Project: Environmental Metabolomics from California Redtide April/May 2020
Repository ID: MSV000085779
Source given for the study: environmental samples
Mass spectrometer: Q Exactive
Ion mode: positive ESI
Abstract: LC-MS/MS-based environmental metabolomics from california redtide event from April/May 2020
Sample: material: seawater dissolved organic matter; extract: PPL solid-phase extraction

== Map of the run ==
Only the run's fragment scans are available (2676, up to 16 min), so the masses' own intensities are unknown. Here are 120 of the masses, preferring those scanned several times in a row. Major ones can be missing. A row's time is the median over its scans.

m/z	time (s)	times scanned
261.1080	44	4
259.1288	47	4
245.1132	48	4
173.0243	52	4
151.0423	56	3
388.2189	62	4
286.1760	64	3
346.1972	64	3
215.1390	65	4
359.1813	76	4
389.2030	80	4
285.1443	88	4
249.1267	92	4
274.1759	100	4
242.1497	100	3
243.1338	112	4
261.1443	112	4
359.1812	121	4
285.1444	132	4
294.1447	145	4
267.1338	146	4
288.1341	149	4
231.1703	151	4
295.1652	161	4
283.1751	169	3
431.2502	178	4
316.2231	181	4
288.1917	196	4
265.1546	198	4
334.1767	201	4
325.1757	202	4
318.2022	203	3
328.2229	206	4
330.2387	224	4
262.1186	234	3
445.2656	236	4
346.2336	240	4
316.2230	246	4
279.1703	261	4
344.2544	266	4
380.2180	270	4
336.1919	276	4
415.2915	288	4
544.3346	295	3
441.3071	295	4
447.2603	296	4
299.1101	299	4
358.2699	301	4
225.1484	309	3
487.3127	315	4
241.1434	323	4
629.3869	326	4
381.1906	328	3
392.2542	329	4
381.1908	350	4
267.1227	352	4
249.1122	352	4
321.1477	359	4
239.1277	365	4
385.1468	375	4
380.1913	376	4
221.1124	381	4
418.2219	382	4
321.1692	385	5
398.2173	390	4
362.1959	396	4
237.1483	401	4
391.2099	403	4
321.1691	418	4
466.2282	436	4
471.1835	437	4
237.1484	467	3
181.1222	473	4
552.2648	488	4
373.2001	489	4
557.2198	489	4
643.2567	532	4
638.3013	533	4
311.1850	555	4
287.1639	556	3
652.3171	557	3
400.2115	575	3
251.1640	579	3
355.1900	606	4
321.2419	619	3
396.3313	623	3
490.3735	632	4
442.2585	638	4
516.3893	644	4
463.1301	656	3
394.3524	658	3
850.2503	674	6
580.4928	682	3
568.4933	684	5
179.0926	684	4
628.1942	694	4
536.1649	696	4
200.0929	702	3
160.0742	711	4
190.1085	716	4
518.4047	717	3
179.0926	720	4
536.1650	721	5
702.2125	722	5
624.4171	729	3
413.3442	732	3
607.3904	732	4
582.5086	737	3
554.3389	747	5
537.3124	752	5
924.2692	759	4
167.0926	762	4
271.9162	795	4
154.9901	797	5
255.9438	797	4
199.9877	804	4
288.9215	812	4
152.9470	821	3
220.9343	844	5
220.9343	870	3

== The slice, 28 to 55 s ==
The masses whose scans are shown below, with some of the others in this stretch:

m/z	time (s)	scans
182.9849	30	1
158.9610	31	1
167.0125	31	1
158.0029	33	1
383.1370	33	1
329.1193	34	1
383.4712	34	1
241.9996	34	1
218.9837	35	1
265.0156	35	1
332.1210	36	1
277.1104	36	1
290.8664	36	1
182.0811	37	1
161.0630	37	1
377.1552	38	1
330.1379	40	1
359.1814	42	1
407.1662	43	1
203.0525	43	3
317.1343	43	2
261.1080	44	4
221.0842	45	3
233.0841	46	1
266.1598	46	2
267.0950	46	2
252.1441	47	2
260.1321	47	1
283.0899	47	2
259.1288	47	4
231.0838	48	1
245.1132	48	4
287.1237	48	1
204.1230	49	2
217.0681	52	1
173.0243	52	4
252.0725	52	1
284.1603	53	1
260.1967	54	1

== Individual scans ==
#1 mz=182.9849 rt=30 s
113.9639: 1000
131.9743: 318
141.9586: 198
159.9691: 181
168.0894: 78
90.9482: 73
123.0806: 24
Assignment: Likely inorganic or metal-containing ion. Estimated probability 0.80.

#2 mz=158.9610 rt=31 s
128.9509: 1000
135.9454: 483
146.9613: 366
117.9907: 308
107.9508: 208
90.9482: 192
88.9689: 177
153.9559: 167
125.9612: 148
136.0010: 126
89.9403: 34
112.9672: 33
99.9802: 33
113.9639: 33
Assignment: Likely inorganic or metal-containing ion. Estimated probability 0.80.

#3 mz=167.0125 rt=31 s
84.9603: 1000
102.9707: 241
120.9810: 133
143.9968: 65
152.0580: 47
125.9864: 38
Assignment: Likely inorganic or metal-containing ion. Estimated probability 0.80.

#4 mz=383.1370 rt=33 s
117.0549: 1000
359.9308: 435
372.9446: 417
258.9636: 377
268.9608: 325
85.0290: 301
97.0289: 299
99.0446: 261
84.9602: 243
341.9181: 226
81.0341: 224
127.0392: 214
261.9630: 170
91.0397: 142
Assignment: Low-mass fragments fit 127.0392 C6H7O3+, 117.0549 C5H9O3+, 99.0446 C5H7O2+, 97.0289 C5H5O2+, 91.0397 C3H7O3+, 85.0290 C4H5O2+, 81.0341 C5H5O+.

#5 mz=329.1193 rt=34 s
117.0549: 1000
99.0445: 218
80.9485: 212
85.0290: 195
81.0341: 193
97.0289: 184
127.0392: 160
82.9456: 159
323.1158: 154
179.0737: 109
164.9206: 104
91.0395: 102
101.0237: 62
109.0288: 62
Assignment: Low-mass fragments fit 127.0392 C6H7O3+, 117.0549 C5H9O3+, 109.0288 C6H5O2+, 101.0237 C4H5O3+, 99.0445 C5H7O2+, 97.0289 C5H5O2+, 91.0395 C3H7O3+, 85.0290 C4H5O2+, 81.0341 C5H5O+.

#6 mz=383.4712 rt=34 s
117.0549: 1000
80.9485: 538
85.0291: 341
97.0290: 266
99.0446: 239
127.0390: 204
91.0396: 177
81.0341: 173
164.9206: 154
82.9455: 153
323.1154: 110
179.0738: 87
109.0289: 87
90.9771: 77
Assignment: Low-mass fragments fit 127.0390 C6H7O3+, 117.0549 C5H9O3+, 109.0289 C6H5O2+, 99.0446 C5H7O2+, 97.0290 C5H5O2+, 91.0396 C3H7O3+, 85.0291 C4H5O2+, 81.0341 C5H5O+.

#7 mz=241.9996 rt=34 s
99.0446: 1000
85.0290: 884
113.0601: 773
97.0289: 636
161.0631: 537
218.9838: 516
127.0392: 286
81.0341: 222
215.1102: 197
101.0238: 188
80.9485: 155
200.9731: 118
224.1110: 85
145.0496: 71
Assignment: Likely inorganic or metal-containing ion. A better scan would help confirm this. Estimated probability 0.78.

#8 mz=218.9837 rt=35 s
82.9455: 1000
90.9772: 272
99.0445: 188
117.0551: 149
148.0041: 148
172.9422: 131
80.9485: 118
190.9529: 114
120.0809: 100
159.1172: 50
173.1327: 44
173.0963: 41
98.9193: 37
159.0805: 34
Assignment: Likely inorganic or metal-containing ion. A better scan would help confirm this. Estimated probability 0.78.

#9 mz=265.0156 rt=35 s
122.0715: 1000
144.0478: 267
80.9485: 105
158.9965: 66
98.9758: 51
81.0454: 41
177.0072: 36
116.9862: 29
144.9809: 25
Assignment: Likely inorganic or metal-containing ion. A better scan would help confirm this. Estimated probability 0.78.

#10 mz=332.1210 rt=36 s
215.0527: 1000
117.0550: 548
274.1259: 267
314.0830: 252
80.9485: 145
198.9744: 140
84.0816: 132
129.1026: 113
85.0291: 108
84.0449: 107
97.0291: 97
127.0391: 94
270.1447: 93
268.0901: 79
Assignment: Low-mass fragments fit 129.1026 C6H13N2O+, 127.0391 C6H7O3+, 117.0550 C5H9O3+, 97.0291 C5H5O2+, 85.0291 C4H5O2+, 84.0449 C4H6NO+.

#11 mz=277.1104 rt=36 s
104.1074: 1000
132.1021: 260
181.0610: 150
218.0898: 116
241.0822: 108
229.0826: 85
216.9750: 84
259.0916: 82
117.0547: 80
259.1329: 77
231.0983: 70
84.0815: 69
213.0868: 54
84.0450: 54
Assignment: Low-mass fragments fit 117.0547 C5H9O3+, 84.0815 C5H10N+, 84.0450 C4H6NO+.

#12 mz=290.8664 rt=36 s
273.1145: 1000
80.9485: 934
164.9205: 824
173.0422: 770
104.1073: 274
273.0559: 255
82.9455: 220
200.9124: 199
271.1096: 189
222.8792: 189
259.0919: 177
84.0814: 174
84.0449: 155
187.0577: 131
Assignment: Likely inorganic or metal-containing ion. A better scan would help confirm this. Estimated probability 0.78.

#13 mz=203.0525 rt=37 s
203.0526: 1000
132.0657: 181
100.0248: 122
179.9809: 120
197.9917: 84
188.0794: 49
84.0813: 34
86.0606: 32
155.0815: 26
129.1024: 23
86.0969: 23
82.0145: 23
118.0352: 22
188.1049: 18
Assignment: Unassigned.

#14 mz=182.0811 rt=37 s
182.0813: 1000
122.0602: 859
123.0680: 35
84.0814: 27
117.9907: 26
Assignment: Likely formula C9H11NO3 ([M+H]+, ion C9H12NO3+). Estimated probability 0.86.
Peak formulas, by exact mass: 182.0813 = C9H12NO3+ (precursor) | 122.0602 = C7H8NO+ (loss of C2H4O2)

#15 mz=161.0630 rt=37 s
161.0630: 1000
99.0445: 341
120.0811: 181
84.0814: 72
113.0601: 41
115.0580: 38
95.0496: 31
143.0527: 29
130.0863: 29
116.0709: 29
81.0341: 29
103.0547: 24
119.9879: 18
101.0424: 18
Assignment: Precursor loses CH2O2 to 115.0580, CH4S to 113.0601. Low-mass fragments fit 113.0601 C6H9O2+, 99.0445 C5H7O2+, 84.0814 C5H10N+. Commonly read as 84.0814 (lysine or pipecolate immonium), though other structures fit.

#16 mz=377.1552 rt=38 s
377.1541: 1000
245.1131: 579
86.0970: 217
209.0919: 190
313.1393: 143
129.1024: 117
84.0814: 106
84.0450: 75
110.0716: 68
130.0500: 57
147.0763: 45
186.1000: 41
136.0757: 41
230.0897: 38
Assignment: Precursor loses CH2O2 + H2O to 313.1393, C5H8O4 to 245.1131. Ranked ion formulas (unconfirmed): C15H25N2O9+ 0.76. The first would be C15H24N2O9 as [M+H]+. Under C15H25N2O9+: peaks explained: 313.1393 C14H21N2O6+, 245.1131 C10H17N2O5+, 209.0919 C10H13N2O3+, 147.0763 C5H11N2O3+, 136.0757 C8H10NO+, 130.0500 C5H8NO3+, 129.1024 C6H13N2O+, 86.0970 C5H12N+, 84.0814 C5H10N+, 84.0450 C4H6NO+.

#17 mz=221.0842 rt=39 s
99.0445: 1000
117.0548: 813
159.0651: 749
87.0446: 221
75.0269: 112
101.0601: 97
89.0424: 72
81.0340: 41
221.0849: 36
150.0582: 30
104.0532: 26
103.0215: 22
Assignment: Best ion formula, uncertain: C9H17O4S+. Estimated probability 0.75.
Peak formulas, by exact mass: 221.0849 = C9H17O4S+ (precursor) | 159.0651 = C7H11O4+ (loss of C2H6S) | 117.0548 = C5H9O3+ (loss of C4H8OS) | 101.0601 = C5H9O2+ (loss of C4H8O2S) | 99.0445 = C5H7O2+ (loss of C4H10O2S) | 89.0424 = C4H9S+ (loss of C5H8O4) | 87.0446 = C4H7O2+ (loss of C5H10O2S) | 81.0340 = C5H5O+ | 75.0269 = C3H7S+ (loss of C6H10O4)
Candidates for C9H17O4S [M]+, with the chance of each: CC(=O)OC(CC[S+](C)C)CC(=O)O (in silico), p=0.05 | CC(=O)OCCOC(=O)CC[S+](C)C (in silico), p=0.03 | CC(=O)OCC(C[S+](C)C)OC(C)=O (in silico), p=0.03 | other, p=0.89

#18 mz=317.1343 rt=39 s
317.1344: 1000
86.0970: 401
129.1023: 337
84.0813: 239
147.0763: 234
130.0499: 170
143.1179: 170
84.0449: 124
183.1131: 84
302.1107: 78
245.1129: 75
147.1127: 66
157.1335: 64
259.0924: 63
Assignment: Likely formula C13H20N2O7 ([M+H]+, ion C13H21N2O7+). Estimated probability 0.87. Likely class: Carboxylic acids and derivatives.
Peak formulas, by exact mass: 317.1344 = C13H21N2O7+ (precursor) | 302.1107 = C12H18N2O7+• | 259.0924 = C10H15N2O6+ (loss of C3H6O) | 245.1129 = C10H17N2O5+ (loss of C3H4O2) | 183.1131 = C9H15N2O2+ (loss of C4H6O5) | 157.1335 = C8H17N2O+ (loss of C5H4O6) | 147.1127 = C6H15N2O2+ (loss of C7H6O5) | 147.0763 = C5H11N2O3+ (loss of C8H10O4) | 143.1179 = C7H15N2O+ (loss of C6H6O6) | 130.0499 = C5H8NO3+ (loss of C8H13NO4) | 129.1023 = C6H13N2O+ (loss of C7H8O6) | 86.0970 = C5H12N+ | 84.0813 = C5H10N+ | 84.0449 = C4H6NO+

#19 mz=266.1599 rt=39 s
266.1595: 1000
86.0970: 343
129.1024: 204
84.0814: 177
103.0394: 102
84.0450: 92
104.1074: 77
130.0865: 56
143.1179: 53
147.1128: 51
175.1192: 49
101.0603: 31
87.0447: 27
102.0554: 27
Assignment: Precursor loses C6H10O5 to 104.1074, C6H12O6 to 86.0970. Low-mass fragments fit 147.1128 C6H15N2O2+, 143.1179 C7H15N2O+, 130.0865 C6H12NO2+, 129.1024 C6H13N2O+, 104.1074 C5H14NO+, 103.0394 C4H7O3+, 102.0554 C4H8NO2+, 101.0603 C5H9O2+, 87.0447 C4H7O2+, 86.0970 C5H12N+, 84.0814 C5H10N+, 84.0450 C4H6NO+. Commonly read as 104.1074 (choline), 86.0970 (leucine or isoleucine immonium), 84.0814 (lysine or pipecolate immonium), though other structures fit.

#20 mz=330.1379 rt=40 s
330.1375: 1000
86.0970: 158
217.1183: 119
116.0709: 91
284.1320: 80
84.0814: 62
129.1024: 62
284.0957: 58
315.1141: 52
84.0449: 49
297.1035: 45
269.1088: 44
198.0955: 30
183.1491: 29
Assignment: Precursor loses CH2O2 to 284.1320, C2H6O to 284.0957, C5H8O4 to 198.0955. Low-mass fragments fit 129.1024 C6H13N2O+, 116.0709 C5H10NO2+, 86.0970 C5H12N+, 84.0814 C5H10N+, 84.0449 C4H6NO+. Commonly read as 86.0970 (leucine or isoleucine immonium), 84.0814 (lysine or pipecolate immonium), 84.0449 (glutamate or glutamine fragment), though other structures fit.

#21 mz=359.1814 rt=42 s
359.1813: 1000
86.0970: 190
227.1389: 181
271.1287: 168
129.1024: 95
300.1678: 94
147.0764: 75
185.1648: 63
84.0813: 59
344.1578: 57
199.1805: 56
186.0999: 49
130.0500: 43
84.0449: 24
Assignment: Best ion formula, uncertain: C16H27N2O7+. Estimated probability 0.59.
Peak formulas, by exact mass: 359.1813 = C16H27N2O7+ (precursor) | 344.1578 = C15H24N2O7+• | 300.1678 = C14H24N2O5+• | 271.1287 = C12H19N2O5+ (loss of C4H8O2) | 227.1389 = C11H19N2O3+ (loss of C5H8O4) | 199.1805 = C11H23N2O+ (loss of C5H4O6) | 185.1648 = C10H21N2O+ (loss of C6H6O6) | 147.0764 = C5H11N2O3+ | 130.0500 = C5H8NO3+ | 129.1024 = C6H13N2O+ | 86.0970 = C5H12N+ | 84.0813 = C5H10N+ | 84.0449 = C4H6NO+

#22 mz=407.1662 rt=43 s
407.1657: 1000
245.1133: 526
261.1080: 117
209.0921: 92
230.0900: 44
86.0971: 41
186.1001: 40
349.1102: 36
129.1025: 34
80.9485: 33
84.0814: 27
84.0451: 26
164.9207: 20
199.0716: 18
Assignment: Likely formula C16H26N2O10 ([M+H]+, ion C16H27N2O10+). Estimated probability 0.82.
Peak formulas, by exact mass: 407.1657 = C16H27N2O10+ (precursor) | 261.1080 = C10H17N2O6+ (loss of C6H10O4) | 245.1133 = C10H17N2O5+ (loss of C6H10O5) | 209.0921 = C10H13N2O3+ (loss of C6H14O7) | 129.1025 = C6H13N2O+ | 86.0971 = C5H12N+ | 84.0814 = C5H10N+ | 84.0451 = C4H6NO+
Candidates for C16H26N2O10 [M+H]+, with the chance of each: COC1=C(N)CC(O)(COC2C(CO)OC(O)C(O)C2O)CC1=NCC(=O)O (in silico), p=0.14 | other, p=0.86

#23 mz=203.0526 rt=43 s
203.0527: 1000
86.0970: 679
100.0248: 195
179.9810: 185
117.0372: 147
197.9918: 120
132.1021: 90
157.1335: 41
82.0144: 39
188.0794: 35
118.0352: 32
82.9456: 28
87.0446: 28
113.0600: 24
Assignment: Not annotated.

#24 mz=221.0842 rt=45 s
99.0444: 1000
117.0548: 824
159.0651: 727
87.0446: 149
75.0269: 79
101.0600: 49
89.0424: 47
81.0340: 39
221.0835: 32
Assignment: Best ion formula, uncertain: C9H17O4S+. Estimated probability 0.75.
Peak formulas, by exact mass: 221.0835 = C9H17O4S+ (precursor) | 159.0651 = C7H11O4+ (loss of C2H6S) | 117.0548 = C5H9O3+ (loss of C4H8OS) | 101.0600 = C5H9O2+ (loss of C4H8O2S) | 99.0444 = C5H7O2+ (loss of C4H10O2S) | 89.0424 = C4H9S+ (loss of C5H8O4) | 87.0446 = C4H7O2+ (loss of C5H10O2S) | 75.0269 = C3H7S+ (loss of C6H10O4)
Candidates for C9H17O4S [M]+, with the chance of each: CC(=O)OC(CC[S+](C)C)CC(=O)O (in silico), p=0.05 | CC(=O)OCCOC(=O)CC[S+](C)C (in silico), p=0.03 | CC(=O)OCC(C[S+](C)C)OC(C)=O (in silico), p=0.03 | other, p=0.89

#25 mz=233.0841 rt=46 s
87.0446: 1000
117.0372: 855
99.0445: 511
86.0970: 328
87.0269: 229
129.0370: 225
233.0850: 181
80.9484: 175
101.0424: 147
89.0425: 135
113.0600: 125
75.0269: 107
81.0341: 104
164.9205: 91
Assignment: Precursor loses C5H8O4 to 101.0424, C6H10O4 to 87.0269. Low-mass fragments fit 113.0600 C6H9O2+, 99.0445 C5H7O2+, 87.0446 C4H7O2+, 81.0341 C5H5O+.

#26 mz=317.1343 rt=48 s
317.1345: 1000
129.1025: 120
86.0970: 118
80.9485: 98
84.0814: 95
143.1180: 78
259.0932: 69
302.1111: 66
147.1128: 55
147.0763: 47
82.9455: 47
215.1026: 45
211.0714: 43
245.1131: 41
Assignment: Likely formula C13H20N2O7 ([M+H]+, ion C13H21N2O7+). Estimated probability 0.88. Likely class: Carboxylic acids and derivatives.
Peak formulas, by exact mass: 317.1345 = C13H21N2O7+ (precursor) | 302.1111 = C12H18N2O7+• | 259.0932 = C10H15N2O6+ (loss of C3H6O) | 245.1131 = C10H17N2O5+ (loss of C3H4O2) | 215.1026 = C9H15N2O4+ (loss of C4H6O3) | 211.0714 = C9H11N2O4+ (loss of C4H10O3) | 147.1128 = C6H15N2O2+ (loss of C7H6O5) | 147.0763 = C5H11N2O3+ (loss of C8H10O4) | 143.1180 = C7H15N2O+ (loss of C6H6O6) | 129.1025 = C6H13N2O+ (loss of C7H8O6) | 86.0970 = C5H12N+ | 84.0814 = C5H10N+

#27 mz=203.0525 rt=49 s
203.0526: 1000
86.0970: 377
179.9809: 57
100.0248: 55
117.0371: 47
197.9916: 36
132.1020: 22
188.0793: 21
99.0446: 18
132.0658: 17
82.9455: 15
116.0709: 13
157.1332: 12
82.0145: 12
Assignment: Unknown.

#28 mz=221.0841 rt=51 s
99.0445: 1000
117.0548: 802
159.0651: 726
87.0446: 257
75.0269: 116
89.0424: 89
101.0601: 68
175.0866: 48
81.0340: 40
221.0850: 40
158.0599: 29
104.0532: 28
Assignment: Best ion formula, uncertain: C9H17O4S+. Estimated probability 0.75.
Peak formulas, by exact mass: 221.0850 = C9H17O4S+ (precursor) | 159.0651 = C7H11O4+ (loss of C2H6S) | 117.0548 = C5H9O3+ (loss of C4H8OS) | 101.0601 = C5H9O2+ (loss of C4H8O2S) | 99.0445 = C5H7O2+ (loss of C4H10O2S) | 89.0424 = C4H9S+ (loss of C5H8O4) | 87.0446 = C4H7O2+ (loss of C5H10O2S) | 81.0340 = C5H5O+ | 75.0269 = C3H7S+ (loss of C6H10O4)
Candidates for C9H17O4S [M]+, with the chance of each: CC(=O)OC(CC[S+](C)C)CC(=O)O (in silico), p=0.05 | CC(=O)OCCOC(=O)CC[S+](C)C (in silico), p=0.03 | CC(=O)OCC(C[S+](C)C)OC(C)=O (in silico), p=0.03 | other, p=0.89

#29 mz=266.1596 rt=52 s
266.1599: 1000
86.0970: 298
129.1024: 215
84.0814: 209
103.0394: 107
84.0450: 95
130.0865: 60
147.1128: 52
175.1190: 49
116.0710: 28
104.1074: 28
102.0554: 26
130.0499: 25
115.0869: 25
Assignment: Precursor loses C6H12O6 to 86.0970. Low-mass fragments fit 147.1128 C6H15N2O2+, 130.0865 C6H12NO2+, 129.1024 C6H13N2O+, 116.0710 C5H10NO2+, 115.0869 C5H11N2O+, 104.1074 C5H14NO+, 103.0394 C4H7O3+, 102.0554 C4H8NO2+, 86.0970 C5H12N+, 84.0814 C5H10N+, 84.0450 C4H6NO+. Commonly read as 86.0970 (leucine or isoleucine immonium), 84.0814 (lysine or pipecolate immonium), 84.0450 (glutamate or glutamine fragment), though other structures fit.

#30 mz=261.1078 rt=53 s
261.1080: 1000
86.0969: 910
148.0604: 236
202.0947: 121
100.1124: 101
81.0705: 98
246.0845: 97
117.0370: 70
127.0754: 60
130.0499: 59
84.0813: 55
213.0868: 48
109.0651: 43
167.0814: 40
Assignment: Best ion formula, uncertain: C10H17N2O6+. Estimated probability 0.65.
Peak formulas, by exact mass: 261.1080 = C10H17N2O6+ (precursor) | 246.0845 = C9H14N2O6+• | 213.0868 = C9H13N2O4+ (loss of CH4O2) | 167.0814 = C8H11N2O2+ (loss of C2H6O4) | 148.0604 = C5H10NO4+ (loss of C5H7NO2) | 130.0499 = C5H8NO3+ (loss of C5H9NO3) | 127.0754 = C7H11O2+ (loss of C3H6N2O4) | 109.0651 = C7H9O+ (loss of C3H8N2O5) | 100.1124 = C6H14N+ (loss of C4H3NO6) | 86.0969 = C5H12N+ (loss of C5H5NO6) | 84.0813 = C5H10N+ (loss of C5H7NO6) | 81.0705 = C6H9+ (loss of C4H8N2O6)

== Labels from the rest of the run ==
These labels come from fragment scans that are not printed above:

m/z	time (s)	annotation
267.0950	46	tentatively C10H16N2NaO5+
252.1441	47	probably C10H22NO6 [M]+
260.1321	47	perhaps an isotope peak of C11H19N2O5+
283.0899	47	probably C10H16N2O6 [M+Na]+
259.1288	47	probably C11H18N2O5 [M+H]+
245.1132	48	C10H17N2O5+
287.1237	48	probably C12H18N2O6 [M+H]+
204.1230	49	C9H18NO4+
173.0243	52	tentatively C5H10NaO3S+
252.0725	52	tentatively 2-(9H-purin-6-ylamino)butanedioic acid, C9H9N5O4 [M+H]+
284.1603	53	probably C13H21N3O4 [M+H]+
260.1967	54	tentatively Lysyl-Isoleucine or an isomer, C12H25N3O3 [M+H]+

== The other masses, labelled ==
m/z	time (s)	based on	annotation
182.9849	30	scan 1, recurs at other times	probably an inorganic or metal-containing ion (perhaps background, or a peak's tail)
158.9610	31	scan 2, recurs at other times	probably an inorganic or metal-containing ion (perhaps background, or a peak's tail)
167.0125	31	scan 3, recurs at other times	probably an inorganic or metal-containing ion (perhaps background, or a peak's tail)
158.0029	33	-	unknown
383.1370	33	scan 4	unknown
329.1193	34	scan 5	unknown
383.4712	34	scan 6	unknown
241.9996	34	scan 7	probably an inorganic or metal-containing ion
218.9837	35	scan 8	probably an inorganic or metal-containing ion
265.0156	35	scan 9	probably an inorganic or metal-containing ion
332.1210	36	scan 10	unknown
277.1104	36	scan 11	unknown
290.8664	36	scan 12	probably an inorganic or metal-containing ion
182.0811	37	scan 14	probably C9H11NO3 [M+H]+
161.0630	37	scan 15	unknown
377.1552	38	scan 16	unknown
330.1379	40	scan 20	unknown
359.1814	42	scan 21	tentatively C16H27N2O7+
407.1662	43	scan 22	probably C16H26N2O10 [M+H]+
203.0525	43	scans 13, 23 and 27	unknown
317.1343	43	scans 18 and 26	probably C13H20N2O7 [M+H]+
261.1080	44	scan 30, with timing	probably [M+H]+ of the molecule that gives 283.0899 (C10H16N2O6)
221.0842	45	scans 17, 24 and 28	tentatively C9H17O4S+
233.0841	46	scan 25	unknown
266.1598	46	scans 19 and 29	unknown
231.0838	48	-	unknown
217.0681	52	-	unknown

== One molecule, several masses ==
- At 47 s, 2 masses probably come from one molecule, C10H16N2O6: 283.0899 [M+Na]+ and 261.1080 [M+H]+.